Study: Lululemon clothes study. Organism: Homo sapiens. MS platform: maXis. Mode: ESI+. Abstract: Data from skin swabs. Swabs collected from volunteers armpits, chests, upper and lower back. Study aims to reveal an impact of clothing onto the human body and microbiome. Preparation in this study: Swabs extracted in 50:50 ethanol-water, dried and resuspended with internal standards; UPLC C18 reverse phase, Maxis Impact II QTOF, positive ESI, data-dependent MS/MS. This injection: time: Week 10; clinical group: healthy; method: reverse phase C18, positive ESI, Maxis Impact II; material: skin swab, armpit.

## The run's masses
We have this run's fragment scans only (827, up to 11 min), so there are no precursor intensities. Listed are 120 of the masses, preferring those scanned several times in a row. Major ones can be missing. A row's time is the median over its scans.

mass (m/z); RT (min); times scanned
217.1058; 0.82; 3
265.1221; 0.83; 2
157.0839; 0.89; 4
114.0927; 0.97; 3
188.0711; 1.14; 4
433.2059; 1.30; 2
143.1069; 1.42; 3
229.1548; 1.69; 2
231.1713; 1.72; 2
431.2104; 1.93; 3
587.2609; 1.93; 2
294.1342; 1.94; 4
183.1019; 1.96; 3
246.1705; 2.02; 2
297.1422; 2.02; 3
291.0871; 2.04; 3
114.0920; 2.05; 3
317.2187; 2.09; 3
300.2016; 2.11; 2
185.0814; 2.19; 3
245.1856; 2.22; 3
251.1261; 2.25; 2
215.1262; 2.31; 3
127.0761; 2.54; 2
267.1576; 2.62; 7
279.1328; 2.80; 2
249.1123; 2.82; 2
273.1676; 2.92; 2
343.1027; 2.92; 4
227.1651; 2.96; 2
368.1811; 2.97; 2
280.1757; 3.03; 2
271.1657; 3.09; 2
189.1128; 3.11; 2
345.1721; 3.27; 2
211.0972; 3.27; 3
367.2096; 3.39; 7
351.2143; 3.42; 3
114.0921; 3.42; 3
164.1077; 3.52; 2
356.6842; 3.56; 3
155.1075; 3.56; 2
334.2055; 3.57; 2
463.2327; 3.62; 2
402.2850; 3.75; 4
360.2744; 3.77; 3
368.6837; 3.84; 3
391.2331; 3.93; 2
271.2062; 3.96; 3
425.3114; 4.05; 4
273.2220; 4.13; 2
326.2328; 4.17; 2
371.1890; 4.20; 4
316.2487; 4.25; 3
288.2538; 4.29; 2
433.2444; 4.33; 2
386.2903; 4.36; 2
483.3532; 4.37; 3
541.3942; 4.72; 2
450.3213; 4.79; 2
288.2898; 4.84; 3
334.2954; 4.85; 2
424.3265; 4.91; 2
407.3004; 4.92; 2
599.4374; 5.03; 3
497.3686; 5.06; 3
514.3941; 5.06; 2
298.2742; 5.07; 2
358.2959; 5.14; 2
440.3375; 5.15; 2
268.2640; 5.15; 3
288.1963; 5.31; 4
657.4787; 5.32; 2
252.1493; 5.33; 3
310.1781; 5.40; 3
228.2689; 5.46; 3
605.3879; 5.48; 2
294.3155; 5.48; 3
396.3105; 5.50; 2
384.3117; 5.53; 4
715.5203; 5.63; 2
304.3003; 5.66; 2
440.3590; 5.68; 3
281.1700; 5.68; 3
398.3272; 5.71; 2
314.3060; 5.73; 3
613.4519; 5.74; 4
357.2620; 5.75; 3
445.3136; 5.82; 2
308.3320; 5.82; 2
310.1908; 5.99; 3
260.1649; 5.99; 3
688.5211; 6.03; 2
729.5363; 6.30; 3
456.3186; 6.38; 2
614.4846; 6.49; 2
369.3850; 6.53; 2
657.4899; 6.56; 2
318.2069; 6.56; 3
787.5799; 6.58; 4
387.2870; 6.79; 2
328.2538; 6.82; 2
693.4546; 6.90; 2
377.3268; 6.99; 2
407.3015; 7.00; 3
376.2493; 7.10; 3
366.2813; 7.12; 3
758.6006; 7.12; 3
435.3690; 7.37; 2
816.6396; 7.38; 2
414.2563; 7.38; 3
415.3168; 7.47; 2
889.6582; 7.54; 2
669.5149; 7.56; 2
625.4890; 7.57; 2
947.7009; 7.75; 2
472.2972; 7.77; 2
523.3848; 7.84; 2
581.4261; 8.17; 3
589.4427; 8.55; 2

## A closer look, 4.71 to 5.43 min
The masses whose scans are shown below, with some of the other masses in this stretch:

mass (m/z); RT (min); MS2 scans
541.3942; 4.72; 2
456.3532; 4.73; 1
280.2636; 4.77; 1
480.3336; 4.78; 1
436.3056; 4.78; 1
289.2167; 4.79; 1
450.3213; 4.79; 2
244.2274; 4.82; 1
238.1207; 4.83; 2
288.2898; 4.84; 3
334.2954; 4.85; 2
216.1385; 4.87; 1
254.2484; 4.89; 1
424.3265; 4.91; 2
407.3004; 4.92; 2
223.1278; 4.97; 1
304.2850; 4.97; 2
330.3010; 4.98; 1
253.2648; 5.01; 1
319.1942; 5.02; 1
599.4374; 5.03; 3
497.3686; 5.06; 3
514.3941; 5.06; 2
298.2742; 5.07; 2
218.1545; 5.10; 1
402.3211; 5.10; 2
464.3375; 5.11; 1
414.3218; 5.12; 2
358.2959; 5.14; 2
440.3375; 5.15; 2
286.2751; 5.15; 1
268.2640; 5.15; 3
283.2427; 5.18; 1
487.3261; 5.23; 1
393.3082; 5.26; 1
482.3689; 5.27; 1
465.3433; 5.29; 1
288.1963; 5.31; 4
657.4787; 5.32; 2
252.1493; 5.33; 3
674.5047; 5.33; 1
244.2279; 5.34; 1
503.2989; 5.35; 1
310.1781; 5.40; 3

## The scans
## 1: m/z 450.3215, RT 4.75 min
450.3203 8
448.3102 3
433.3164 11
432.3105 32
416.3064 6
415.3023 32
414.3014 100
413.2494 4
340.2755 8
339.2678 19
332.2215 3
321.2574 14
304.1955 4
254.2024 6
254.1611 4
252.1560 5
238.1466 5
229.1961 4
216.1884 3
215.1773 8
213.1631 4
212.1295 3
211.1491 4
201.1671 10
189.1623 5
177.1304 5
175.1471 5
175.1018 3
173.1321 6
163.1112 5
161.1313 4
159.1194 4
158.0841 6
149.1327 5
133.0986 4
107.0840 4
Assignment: Glycoursodeoxycholic acid, C26H43NO5, [M+H]+, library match (level 2). SMILES CC(CCC(=O)NCC(=O)O)C1CCC2C3C(O)CC4CC(O)CCC4(C)C3CCC12C.
Peak formulas, by exact mass:
450.3203: C26H44NO5+ precursor
432.3105: C26H42NO4+
414.3014: C26H40NO3+
339.2678: C24H35O+
321.2574: C24H33+
238.1466: C13H20NO3+
229.1961: C17H25+
215.1773: C16H23+
213.1631: C16H21+
212.1295: C11H18NO3+
211.1491: C16H19+
189.1623: C14H21+
175.1471: C13H19+
173.1321: C13H17+
163.1112: C11H15O+
161.1313: C12H17+

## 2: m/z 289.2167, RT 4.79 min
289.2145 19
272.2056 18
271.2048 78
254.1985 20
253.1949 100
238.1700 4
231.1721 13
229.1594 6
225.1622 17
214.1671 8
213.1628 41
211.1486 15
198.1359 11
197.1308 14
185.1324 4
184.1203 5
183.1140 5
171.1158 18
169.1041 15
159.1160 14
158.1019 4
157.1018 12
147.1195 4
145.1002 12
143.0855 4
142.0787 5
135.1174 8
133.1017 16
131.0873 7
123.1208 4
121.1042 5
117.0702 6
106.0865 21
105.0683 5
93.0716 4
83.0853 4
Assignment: Ion C19H29O2+, likely [M+H]+ of C19H28O2; structure open. Confidence 0.97.
Candidates for C19H28O2 [M+H]+, with the chance of each:
Dehydroepiandrosterone, CC12CCC3C(CC=C4CC(O)CCC43C)C1CCC2=O: 13%
none of these: 87%
Peak formulas, by exact mass:
289.2145: C19H29O2+ precursor
271.2048: C19H27O+
253.1949: C19H25+
231.1721: C16H23O+
229.1594: C16H21O+
225.1622: C17H21+
213.1628: C16H21+
211.1486: C16H19+
185.1324: C14H17+
171.1158: C13H15+
159.1160: C12H15+
157.1018: C12H13+
145.1002: C11H13+
135.1174: C10H15+
133.1017: C10H13+
131.0873: C10H11+
117.0702: C9H9+
105.0683: C8H9+
93.0716: C7H9+

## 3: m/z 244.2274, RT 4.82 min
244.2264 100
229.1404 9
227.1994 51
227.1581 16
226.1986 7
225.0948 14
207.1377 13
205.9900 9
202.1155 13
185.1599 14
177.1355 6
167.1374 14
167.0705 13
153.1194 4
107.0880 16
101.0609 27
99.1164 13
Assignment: Best ion formula, uncertain: C14H30NO2+.

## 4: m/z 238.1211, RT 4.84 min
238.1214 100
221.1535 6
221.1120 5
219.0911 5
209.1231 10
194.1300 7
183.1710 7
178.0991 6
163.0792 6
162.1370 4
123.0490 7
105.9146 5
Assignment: Best ion formula, uncertain: C14H17NNaO+. This ion alone may not settle the call.

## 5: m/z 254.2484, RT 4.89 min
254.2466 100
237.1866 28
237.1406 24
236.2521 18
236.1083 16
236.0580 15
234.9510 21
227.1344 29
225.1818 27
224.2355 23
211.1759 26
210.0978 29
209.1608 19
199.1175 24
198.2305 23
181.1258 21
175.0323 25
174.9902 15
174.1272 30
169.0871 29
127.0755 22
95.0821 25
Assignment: Best ion formula, uncertain: C16H32NO+. This ion alone may not settle the call. Some main peaks are unassigned, so the spectrum may be mixed.

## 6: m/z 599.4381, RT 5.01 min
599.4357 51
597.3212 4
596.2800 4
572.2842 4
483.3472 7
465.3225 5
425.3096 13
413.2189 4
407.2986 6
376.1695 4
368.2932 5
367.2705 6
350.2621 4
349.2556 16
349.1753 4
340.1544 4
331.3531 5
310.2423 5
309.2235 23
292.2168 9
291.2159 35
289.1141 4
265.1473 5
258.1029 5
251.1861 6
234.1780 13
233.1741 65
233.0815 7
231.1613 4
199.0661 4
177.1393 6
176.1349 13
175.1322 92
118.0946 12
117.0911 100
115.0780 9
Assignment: [M+H]+ of C30H62O11: PPG (10), CC(O)COC(C)COC(C)COC(C)COC(C)COC(C)COC(C)COC(C)COC(C)COC(C)CO, or an isomer much like it. Confidence 0.93.
Candidates for C30H62O11 [M+H]+, with the chance of each:
PPG (10), CC(O)COC(C)COC(C)COC(C)COC(C)COC(C)COC(C)COC(C)COC(C)COC(C)CO: 42%
CC(O)COC(C)COC(C)COC(C)COC(C)COCC(C)OCC(C)OCC(C)OCC(C)OCC(C)O: 13%
none of these: 45%
Peak formulas, by exact mass:
599.4357: C30H63O11+ precursor
483.3472: C24H51O9+
425.3096: C21H45O8+
407.2986: C21H43O7+
367.2705: C18H39O7+
349.2556: C18H37O6+
309.2235: C22H29O+
291.2159: C15H31O5+
289.1141: C9H21O10+
251.1861: C12H27O5+
233.1741: C12H25O4+
233.0815: C13H13O4+
231.1613: C12H23O4+
175.1322: C9H19O3+
117.0911: C6H13O2+

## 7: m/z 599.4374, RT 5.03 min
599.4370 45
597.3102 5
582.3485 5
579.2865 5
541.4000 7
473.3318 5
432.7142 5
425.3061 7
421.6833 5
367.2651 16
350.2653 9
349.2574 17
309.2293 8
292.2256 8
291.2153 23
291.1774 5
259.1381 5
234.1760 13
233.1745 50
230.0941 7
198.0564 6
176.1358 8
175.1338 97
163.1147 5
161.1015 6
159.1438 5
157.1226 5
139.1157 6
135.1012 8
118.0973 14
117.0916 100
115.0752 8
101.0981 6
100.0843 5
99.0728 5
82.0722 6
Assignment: [M+H]+ of C30H62O11: PPG (10), CC(O)COC(C)COC(C)COC(C)COC(C)COC(C)COC(C)COC(C)COC(C)COC(C)CO, or an isomer much like it. Confidence 0.92.
Candidates for C30H62O11 [M+H]+, with the chance of each:
PPG (10), CC(O)COC(C)COC(C)COC(C)COC(C)COC(C)COC(C)COC(C)COC(C)COC(C)CO: 42%
CC(O)COC(C)COC(C)COC(C)COC(C)COCC(C)OCC(C)OCC(C)OCC(C)OCC(C)O: 13%
none of these: 45%
Peak formulas, by exact mass:
599.4370: C30H63O11+ precursor
541.4000: C27H57O10+
425.3061: C21H45O8+
367.2651: C18H39O7+
349.2574: C18H37O6+
309.2293: C15H33O6+
291.2153: C15H31O5+
233.1745: C12H25O4+
175.1338: C9H19O3+
157.1226: C9H17O2+
135.1012: C6H15O3+
117.0916: C6H13O2+
115.0752: C6H11O2+

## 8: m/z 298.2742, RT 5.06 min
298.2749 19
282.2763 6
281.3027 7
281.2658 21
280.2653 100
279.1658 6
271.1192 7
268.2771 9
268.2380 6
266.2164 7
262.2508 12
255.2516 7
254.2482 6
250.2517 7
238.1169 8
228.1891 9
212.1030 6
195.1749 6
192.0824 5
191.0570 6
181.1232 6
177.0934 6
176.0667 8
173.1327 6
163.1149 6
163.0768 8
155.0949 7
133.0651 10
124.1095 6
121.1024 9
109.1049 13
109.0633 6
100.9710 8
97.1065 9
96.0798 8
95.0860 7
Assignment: Composition C18H36NO2+; not identified further. Confidence 0.97.
Peak formulas, by exact mass:
298.2749: C18H36NO2+ precursor
280.2653: C18H34NO+
262.2508: C18H32N+
254.2482: C16H32NO+
250.2517: C17H32N+
195.1749: C13H23O+
121.1024: C9H13+
109.0633: C7H9O+
96.0798: C6H10N+
95.0860: C7H11+

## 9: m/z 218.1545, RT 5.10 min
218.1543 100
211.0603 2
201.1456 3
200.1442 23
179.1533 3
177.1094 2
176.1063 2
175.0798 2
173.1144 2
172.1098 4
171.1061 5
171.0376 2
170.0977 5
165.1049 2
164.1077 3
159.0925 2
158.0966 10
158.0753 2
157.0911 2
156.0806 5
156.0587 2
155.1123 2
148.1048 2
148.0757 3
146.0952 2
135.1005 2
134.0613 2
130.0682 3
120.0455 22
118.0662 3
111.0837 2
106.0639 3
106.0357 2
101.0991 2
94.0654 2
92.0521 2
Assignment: Ion C14H20NO+, likely [M+H]+ of C14H19NO; structure open. Confidence 0.71.
Peak formulas, by exact mass:
218.1543: C14H20NO+ precursor
200.1442: C14H18N+
176.1063: C11H14NO+
170.0977: C12H12N+
164.1077: C10H14NO+
158.0966: C11H12N+
156.0806: C11H10N+
148.0757: C9H10NO+
146.0952: C10H12N+
134.0613: C8H8NO+
120.0455: C7H6NO+
118.0662: C8H8N+
106.0639: C7H8N+
94.0654: C6H8N+

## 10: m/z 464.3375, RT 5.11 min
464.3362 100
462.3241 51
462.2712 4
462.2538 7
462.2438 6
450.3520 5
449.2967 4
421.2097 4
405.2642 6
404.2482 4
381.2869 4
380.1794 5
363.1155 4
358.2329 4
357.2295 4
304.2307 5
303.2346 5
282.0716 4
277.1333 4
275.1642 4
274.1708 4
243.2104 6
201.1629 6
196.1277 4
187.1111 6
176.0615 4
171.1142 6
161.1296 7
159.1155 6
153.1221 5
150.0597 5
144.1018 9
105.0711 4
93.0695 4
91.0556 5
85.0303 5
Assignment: Best ion formula, uncertain: C27H46NO5+.

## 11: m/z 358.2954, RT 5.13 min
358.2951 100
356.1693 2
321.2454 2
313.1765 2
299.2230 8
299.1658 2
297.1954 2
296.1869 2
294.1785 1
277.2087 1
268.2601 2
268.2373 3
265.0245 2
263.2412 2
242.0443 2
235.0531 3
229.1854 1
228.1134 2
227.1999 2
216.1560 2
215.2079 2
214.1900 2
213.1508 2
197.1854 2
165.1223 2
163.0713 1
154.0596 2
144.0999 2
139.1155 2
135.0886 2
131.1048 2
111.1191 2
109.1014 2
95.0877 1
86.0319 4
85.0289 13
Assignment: acylcarnitine; CAR 13:0; C20H39NO4; [M+H]+. The spectrum gives chain length, not branching or attachment site.
Peak formulas, by exact mass:
358.2951: C20H40NO4+ precursor
299.2230: C17H31O4+
227.1999: C14H27O2+
213.1508: C12H21O3+
131.1048: C7H15O2+
109.1014: C8H13+
85.0289: C4H5O2+

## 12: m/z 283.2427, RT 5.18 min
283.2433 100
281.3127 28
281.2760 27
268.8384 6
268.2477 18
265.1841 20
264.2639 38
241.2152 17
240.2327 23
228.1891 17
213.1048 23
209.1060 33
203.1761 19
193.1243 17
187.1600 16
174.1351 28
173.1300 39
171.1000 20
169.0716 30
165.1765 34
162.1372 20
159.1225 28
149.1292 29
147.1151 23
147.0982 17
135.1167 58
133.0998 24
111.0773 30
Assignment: Best ion formula, uncertain: C21H31+. This ion alone may not settle the call. Some main peaks are unassigned, so the spectrum may be mixed.

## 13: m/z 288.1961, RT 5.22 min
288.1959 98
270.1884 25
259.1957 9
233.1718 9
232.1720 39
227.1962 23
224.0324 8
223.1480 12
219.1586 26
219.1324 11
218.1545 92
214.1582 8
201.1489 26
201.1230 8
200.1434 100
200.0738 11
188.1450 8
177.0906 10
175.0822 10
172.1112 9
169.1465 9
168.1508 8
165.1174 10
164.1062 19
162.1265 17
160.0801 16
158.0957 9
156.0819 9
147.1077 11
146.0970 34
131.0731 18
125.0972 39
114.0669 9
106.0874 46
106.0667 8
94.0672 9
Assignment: Best ion formula, uncertain: C18H26NO2+. Confidence 0.71.
Peak formulas, by exact mass:
288.1959: C18H26NO2+ precursor
270.1884: C18H24NO+
232.1720: C15H22NO+
223.1480: C17H19+
218.1545: C14H20NO+
214.1582: C15H20N+
200.1434: C14H18N+
188.1450: C13H18N+
177.0906: C11H13O2+
172.1112: C12H14N+
164.1062: C10H14NO+
162.1265: C11H16N+
158.0957: C11H12N+
156.0819: C11H10N+
146.0970: C10H12N+
125.0972: C8H13O+
106.0874: C4H12NO2+
106.0667: C7H8N+

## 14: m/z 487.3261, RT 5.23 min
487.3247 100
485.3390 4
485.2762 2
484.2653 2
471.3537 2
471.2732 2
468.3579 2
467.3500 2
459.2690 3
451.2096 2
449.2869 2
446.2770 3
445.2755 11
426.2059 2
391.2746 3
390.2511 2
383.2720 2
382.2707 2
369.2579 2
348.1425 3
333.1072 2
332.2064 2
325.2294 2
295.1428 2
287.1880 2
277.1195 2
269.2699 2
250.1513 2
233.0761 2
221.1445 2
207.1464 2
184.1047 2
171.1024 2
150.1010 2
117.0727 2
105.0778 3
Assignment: Composition C24H48NaO8+; not identified further. This ion alone may not settle the call.

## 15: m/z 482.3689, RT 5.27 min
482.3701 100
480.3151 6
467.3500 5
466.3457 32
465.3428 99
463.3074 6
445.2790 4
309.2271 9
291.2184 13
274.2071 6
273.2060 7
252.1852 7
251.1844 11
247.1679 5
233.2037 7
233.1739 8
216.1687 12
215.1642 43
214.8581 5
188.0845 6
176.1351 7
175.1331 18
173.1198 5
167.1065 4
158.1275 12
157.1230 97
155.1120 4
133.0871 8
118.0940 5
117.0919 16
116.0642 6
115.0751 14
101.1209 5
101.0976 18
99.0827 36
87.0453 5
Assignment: Ion C24H52NO8+, likely [M+NH4]+ of C24H48O8; structure open. Confidence 0.95.
Candidates for C24H48O8 [M+NH4]+, with the chance of each:
CCC(C)(C)C(=O)OCCCOCCCOCCCOCCCOCCCOCCCO: 10%
C=CCOCC(C)OCC(C)OCC(C)OCC(C)OCC(C)OCC(C)OCC(C)O (in silico): 9%
none of these: 81%
Peak formulas, by exact mass:
482.3701: C24H52NO8+ precursor
465.3428: C24H49O8+
309.2271: C15H33O6+
291.2184: C15H31O5+
251.1844: C12H27O5+
247.1679: C16H23O2+
233.1739: C12H25O4+
215.1642: C12H23O3+
175.1331: C9H19O3+
167.1065: C10H15O2+
157.1230: C9H17O2+
133.0871: C6H13O3+
117.0919: C6H13O2+
115.0751: C6H11O2+
101.0976: C6H13O+
87.0453: C4H7O2+

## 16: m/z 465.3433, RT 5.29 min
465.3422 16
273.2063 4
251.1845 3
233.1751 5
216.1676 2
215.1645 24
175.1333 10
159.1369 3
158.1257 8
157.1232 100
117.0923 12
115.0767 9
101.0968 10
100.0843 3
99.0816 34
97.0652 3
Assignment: Elutes with scan 15, and together they fit one molecule, C24H48O8, as [M+NH4]+ there and [M+H]+ here. That would make the ion C24H49O8+.
Candidates for C24H48O8 [M+H]+, with the chance of each:
C=CCOCC(C)OCC(C)OCC(C)OCC(C)OCC(C)OCC(C)OCC(C)O (in silico): 16%
CCC(C)(C)C(=O)OCC(C)OCC(C)OCC(C)OCC(C)OCC(C)OCC(C)O: 3%
none of these: 81%
Peak formulas, by exact mass:
465.3422: C24H49O8+ precursor
233.1751: C12H25O4+
215.1645: C12H23O3+
175.1333: C9H19O3+
157.1232: C9H17O2+
117.0923: C6H13O2+
115.0767: C6H11O2+
101.0968: C6H13O+
99.0816: C6H11O+

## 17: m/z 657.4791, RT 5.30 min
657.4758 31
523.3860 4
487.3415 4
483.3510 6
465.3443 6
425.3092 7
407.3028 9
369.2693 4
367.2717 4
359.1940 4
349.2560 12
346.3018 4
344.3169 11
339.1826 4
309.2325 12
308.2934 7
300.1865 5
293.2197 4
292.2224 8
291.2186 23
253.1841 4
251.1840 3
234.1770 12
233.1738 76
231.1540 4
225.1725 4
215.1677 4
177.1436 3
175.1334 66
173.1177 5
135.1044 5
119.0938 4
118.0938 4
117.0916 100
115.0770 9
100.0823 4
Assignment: [M+H]+ of C33H68O12, probably PPG (11), CC(O)COC(C)COC(C)COC(C)COC(C)COC(C)COC(C)COC(C)COC(C)COC(C)COC(C)CO. Confidence 0.78. Class: Organooxygen compounds.
Candidates for C33H68O12 [M+H]+, with the chance of each:
PPG (11), CC(O)COC(C)COC(C)COC(C)COC(C)COC(C)COC(C)COC(C)COC(C)COC(C)COC(C)CO: 78%
none of these: 22%
Peak formulas, by exact mass:
657.4758: C33H69O12+ precursor
523.3860: C27H55O9+
483.3510: C24H51O9+
465.3443: C24H49O8+
425.3092: C21H45O8+
407.3028: C21H43O7+
367.2717: C18H39O7+
291.2186: C15H31O5+
233.1738: C12H25O4+
175.1334: C9H19O3+
173.1177: C9H17O3+
117.0916: C6H13O2+
115.0770: C6H11O2+

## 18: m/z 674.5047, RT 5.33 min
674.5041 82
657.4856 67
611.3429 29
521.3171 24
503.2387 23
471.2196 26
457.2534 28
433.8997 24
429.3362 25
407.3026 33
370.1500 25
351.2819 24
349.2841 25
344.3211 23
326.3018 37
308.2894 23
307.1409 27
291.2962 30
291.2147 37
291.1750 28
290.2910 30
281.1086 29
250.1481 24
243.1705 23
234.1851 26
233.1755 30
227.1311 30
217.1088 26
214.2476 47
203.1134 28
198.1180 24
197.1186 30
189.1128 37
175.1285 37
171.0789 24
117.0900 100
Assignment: Appears at about the same time as scan 17, and together they fit one molecule, C33H68O12, as [M+H]+ there and [M+NH4]+ here. The ion is then C33H72NO12+.
Peak formulas, by exact mass:
674.5041: C33H72NO12+ precursor
657.4856: C33H69O12+
326.3018: C20H40NO2+
307.1409: C13H23O8+
291.2147: C15H31O5+
291.1750: C21H23O+
234.1851: C15H24NO+
233.1755: C12H25O4+
217.1088: C10H17O5+
197.1186: C11H17O3+
189.1128: C9H17O4+
171.0789: C12H11O+
117.0900: C6H13O2+

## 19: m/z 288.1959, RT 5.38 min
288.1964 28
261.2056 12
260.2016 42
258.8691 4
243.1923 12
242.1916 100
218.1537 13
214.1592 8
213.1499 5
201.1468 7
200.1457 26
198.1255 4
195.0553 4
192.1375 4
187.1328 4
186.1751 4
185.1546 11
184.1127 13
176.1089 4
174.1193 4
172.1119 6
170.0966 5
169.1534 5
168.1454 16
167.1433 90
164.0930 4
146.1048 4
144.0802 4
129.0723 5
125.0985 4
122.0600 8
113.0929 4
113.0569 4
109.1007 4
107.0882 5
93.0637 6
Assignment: Composition C18H26NO2+; not identified further. Confidence 0.99.
Peak formulas, by exact mass:
288.1964: C18H26NO2+ precursor
260.2016: C17H26NO+
242.1916: C17H24N+
218.1537: C14H20NO+
214.1592: C15H20N+
200.1457: C14H18N+
185.1546: C11H21O2+
184.1127: C13H14N+
176.1089: C11H14NO+
172.1119: C12H14N+
170.0966: C12H12N+
167.1433: C11H19O+
122.0600: C7H8NO+
109.1007: C8H13+

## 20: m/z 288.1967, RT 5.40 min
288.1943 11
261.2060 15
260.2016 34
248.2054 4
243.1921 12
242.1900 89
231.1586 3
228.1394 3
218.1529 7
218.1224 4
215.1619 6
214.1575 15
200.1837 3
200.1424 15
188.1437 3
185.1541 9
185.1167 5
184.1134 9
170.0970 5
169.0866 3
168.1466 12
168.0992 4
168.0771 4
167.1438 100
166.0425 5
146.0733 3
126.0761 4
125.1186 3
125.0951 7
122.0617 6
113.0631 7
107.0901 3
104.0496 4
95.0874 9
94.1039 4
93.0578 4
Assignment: Composition C18H26NO2+; not identified further. Confidence 0.99.
Peak formulas, by exact mass:
288.1943: C18H26NO2+ precursor
260.2016: C17H26NO+
242.1900: C17H24N+
218.1529: C14H20NO+
214.1575: C15H20N+
200.1424: C14H18N+
185.1541: C11H21O2+
184.1134: C13H14N+
170.0970: C12H12N+
167.1438: C11H19O+
125.0951: C8H13O+
122.0617: C7H8NO+
95.0874: C7H11+

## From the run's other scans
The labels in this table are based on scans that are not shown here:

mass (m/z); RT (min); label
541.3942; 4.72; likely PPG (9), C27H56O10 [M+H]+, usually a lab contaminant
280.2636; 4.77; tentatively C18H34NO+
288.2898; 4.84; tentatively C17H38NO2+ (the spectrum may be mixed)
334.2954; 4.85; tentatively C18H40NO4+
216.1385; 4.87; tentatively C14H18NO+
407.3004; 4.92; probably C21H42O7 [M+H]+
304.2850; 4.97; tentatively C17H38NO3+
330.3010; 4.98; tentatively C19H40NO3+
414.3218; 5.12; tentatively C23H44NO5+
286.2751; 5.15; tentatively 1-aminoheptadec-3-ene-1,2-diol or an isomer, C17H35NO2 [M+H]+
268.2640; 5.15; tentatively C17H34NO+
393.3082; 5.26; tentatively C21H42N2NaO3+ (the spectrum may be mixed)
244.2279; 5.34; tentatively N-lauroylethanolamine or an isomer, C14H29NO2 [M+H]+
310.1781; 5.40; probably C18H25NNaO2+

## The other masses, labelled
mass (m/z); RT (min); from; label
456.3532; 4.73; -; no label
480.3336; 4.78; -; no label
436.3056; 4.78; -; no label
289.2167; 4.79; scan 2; probably C19H28O2 [M+H]+
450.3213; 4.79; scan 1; putatively Glycoursodeoxycholic acid, C26H43NO5 [M+H]+
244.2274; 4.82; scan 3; tentatively C14H30NO2+
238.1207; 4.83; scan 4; tentatively C14H17NNaO+
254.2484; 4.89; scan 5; tentatively C16H32NO+ (the spectrum may be mixed)
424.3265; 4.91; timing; probably [M+NH4]+ of the molecule that gives 407.3004 (C21H42O7)
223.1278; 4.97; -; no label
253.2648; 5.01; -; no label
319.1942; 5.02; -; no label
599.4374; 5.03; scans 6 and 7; PPG (10) or an isomer, C30H62O11 [M+H]+, usually a lab contaminant
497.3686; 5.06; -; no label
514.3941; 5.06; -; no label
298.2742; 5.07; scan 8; C18H36NO2+
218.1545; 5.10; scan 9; probably C14H19NO [M+H]+
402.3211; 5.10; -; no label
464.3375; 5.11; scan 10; tentatively C27H46NO5+
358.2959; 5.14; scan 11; CAR 13:0, C20H39NO4 [M+H]+
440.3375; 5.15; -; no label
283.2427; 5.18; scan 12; tentatively C21H31+ (the spectrum may be mixed)
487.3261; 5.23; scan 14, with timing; probably [M+Na]+ of the molecule that gives 465.3433 (C24H48O8)
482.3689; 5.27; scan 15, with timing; probably [M+NH4]+ of the molecule that gives 465.3433 (C24H48O8)
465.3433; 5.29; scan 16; probably C24H48O8 [M+H]+
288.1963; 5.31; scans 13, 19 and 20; tentatively C18H26NO2+
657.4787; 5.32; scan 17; likely PPG (11), C33H68O12 [M+H]+, usually a lab contaminant
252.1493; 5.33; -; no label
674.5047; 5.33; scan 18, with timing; probably [M+NH4]+ of the molecule that gives 657.4787 (likely PPG (11)), usually a lab contaminant
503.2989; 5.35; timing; probably [M+K]+ of the molecule that gives 465.3433 (C24H48O8)

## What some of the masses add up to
- At 4.92 min, 2 masses probably come from one molecule, C21H42O7: 407.3004 [M+H]+ and 424.3265 [M+NH4]+.
- At 5.29 min, 4 masses probably come from one molecule, C24H48O8: 465.3433 [M+H]+, 487.3261 [M+Na]+, 482.3689 [M+NH4]+ and 503.2989 [M+K]+.
- At 5.32 min, 2 masses probably come from one molecule, likely PPG (11) (C33H68O12), usually a lab contaminant: 657.4787 [M+H]+ and 674.5047 [M+NH4]+.